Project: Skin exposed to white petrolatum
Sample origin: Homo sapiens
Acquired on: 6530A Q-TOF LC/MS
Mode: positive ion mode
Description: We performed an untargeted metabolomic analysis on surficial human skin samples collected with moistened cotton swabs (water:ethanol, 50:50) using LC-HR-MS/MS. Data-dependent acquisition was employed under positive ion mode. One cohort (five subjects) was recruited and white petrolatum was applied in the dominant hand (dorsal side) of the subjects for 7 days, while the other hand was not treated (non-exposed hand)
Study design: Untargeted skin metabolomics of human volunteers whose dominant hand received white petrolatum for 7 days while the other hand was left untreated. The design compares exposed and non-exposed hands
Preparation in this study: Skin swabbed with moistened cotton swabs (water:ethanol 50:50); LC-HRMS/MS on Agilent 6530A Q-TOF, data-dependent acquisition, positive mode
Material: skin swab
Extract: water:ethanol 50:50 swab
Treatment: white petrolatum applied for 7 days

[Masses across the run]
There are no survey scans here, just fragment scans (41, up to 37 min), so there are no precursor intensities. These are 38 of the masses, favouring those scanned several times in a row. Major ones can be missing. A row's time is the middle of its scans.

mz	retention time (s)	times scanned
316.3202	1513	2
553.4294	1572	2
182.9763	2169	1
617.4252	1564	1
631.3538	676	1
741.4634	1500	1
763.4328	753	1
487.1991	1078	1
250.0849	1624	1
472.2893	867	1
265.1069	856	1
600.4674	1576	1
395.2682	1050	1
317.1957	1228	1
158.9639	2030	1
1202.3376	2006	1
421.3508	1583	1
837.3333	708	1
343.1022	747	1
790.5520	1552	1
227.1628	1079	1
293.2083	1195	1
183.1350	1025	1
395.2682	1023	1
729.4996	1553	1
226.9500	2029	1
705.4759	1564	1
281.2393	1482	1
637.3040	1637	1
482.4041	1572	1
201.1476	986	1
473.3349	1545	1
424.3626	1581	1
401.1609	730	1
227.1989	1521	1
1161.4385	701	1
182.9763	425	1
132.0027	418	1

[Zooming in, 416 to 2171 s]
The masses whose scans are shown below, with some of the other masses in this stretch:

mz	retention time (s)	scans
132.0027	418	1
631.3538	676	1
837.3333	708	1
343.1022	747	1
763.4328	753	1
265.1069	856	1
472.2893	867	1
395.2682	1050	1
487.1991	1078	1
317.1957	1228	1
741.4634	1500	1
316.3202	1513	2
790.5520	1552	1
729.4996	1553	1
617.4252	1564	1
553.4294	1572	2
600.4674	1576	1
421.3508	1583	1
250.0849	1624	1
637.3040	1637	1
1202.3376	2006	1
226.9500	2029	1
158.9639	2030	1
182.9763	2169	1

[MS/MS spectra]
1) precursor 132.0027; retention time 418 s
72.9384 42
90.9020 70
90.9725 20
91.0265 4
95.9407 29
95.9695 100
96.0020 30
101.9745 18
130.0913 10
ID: Likely inorganic or metal-containing ion. Estimated probability 0.65.

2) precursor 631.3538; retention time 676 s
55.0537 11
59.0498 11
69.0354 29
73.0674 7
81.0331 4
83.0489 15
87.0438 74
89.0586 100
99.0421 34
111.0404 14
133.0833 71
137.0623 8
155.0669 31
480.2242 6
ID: C28H55O15+; most likely C28H54O15 as [M+H]+. No structure assigned. Estimated probability 0.84.
Structure candidates for C28H54O15 [M+H]+, most likely first: 17% OCCOCCOCCOCCOCCOCCOC1COC2C(OCCOCCOCCOCCOCCO)COC12 (in silico); 83% other
Fragment ions: m/z 55.0537 C4H7+; m/z 59.0498 C3H7O+; m/z 83.0489 C5H7O+; m/z 87.0438 C4H7O2+; m/z 89.0586 C4H9O2+

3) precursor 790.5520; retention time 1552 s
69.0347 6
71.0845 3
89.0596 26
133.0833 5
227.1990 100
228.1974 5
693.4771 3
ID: Tentatively CCCCCCCCCCCC(=O)OCCOCCOCCOCCOCCOCCOCCOCCOCCOCCOCCOCCOCCO or a related isomer (C38H76O15, [M+NH4]+). Estimated probability 0.60.
Fragment ions: m/z 69.0347 C4H5O+; m/z 89.0596 C4H9O2+; m/z 227.1990 C14H27O2+; m/z 228.1974 C13H26NO2+

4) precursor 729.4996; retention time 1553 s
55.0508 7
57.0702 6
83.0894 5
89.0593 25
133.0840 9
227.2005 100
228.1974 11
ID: Best ion formula, uncertain: C36H73O14+. Estimated probability 0.82.
Fragment ions: m/z 57.0702 C4H9+; m/z 89.0593 C4H9O2+; m/z 227.2005 C14H27O2+

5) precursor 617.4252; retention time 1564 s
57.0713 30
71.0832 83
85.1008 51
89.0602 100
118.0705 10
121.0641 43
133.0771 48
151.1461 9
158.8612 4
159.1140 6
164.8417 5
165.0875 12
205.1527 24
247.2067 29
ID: [M+H]+ of C33H60O10; probably Nonoxynol-9, CCCCCCCCCc1ccc(OCCOCCOCCOCCOCCOCCOCCOCCOCCO)cc1 or a near isomer. Estimated probability 0.83.
Structure candidates for C33H60O10 [M+H]+, most likely first: 42% Nonoxynol-9, CCCCCCCCCc1ccc(OCCOCCOCCOCCOCCOCCOCCOCCOCCO)cc1; 58% other
Fragment ions: m/z 57.0713 C4H9+; m/z 85.1008 C6H13+; m/z 89.0602 C4H9O2+; m/z 121.0641 C8H9O+; m/z 247.2067 C17H27O+

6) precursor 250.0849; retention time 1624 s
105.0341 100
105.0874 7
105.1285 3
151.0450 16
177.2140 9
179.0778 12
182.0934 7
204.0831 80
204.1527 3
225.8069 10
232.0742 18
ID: Best ion formula, uncertain: C16H12NO2+. Estimated probability 0.69.
Structure candidates for C16H11NO2 [M+H]+, most likely first: 10% 2-Cyano-3,3-diphenylacrylic acid, N#CC(C(=O)O)=C(c1ccccc1)c1ccccc1; 3% Benzoxiquine, O=C(Oc1cccc2cccnc12)c1ccccc1; 87% other
Fragment ions: m/z 105.0341 C7H5O+; m/z 232.0742 C16H10NO+ (H2O lost)

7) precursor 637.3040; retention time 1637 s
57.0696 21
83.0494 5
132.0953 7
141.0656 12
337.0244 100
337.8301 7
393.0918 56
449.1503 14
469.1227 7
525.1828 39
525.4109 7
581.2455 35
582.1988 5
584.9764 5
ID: [M+H]+ of C33H50O8P2; best candidate, uncertain: CC(C)(C)c1ccc(OP2(=O)OCC3(CO2)COP(=O)(Oc2ccc(C(C)(C)C)cc2C(C)(C)C)OC3)c(C(C)(C)C)c1. Estimated probability 0.61.
Structure candidates for C33H50O8P2 [M+H]+, most likely first: 61% CC(C)(C)c1ccc(OP2(=O)OCC3(CO2)COP(=O)(Oc2ccc(C(C)(C)C)cc2C(C)(C)C)OC3)c(C(C)(C)C)c1; 39% other
Fragment ions: m/z 57.0696 C4H9+; m/z 83.0494 C5H7O+; m/z 449.1503 C19H31O8P2+; m/z 525.1828 C25H35O8P2+; m/z 581.2455 C29H43O8P2+ (C4H8 lost)

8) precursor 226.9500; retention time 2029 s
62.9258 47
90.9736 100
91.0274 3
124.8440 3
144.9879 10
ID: Likely salt cluster ion. Estimated probability 0.65.

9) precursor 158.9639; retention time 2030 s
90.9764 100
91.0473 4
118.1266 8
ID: Likely salt cluster ion. Estimated probability 0.65.

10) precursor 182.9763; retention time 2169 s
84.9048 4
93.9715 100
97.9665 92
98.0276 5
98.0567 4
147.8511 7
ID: Likely inorganic or metal-containing ion. Estimated probability 0.65.

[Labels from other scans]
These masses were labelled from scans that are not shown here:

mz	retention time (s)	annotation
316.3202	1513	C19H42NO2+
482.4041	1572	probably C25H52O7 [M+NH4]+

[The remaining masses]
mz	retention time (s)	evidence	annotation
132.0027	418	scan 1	probably an inorganic or metal-containing ion
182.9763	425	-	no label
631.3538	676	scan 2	probably C28H54O15 [M+H]+
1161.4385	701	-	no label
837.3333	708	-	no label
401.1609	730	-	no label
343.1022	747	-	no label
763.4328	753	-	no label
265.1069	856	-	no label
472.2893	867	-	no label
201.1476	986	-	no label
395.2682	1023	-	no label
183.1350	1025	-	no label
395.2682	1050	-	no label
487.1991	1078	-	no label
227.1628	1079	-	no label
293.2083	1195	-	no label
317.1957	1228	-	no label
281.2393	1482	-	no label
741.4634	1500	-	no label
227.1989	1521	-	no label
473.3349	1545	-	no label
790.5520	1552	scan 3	tentatively CCCCCCCCCCCC(=O)OCCOCCOCCOCCOCCOCCOCCOCCOCCOCCOCCOCCOCCO or an isomer, C38H76O15 [M+NH4]+, usually a lab contaminant
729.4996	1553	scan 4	tentatively C36H73O14+
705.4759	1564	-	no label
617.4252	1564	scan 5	likely Nonoxynol-9 or an isomer, C33H60O10 [M+H]+, usually a lab contaminant
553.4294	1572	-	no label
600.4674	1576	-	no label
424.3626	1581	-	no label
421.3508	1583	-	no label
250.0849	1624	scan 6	tentatively C16H12NO2+
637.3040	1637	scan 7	tentatively CC(C)(C)c1ccc(OP2(=O)OCC3(CO2)COP(=O)(Oc2ccc(C(C)(C)C)cc2C(C)(C)C)OC3)c(C(C)(C)C)c1, C33H50O8P2 [M+H]+, usually a lab contaminant
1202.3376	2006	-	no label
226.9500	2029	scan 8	probably a salt cluster ion
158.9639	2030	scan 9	probably a salt cluster ion
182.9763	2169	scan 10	probably an inorganic or metal-containing ion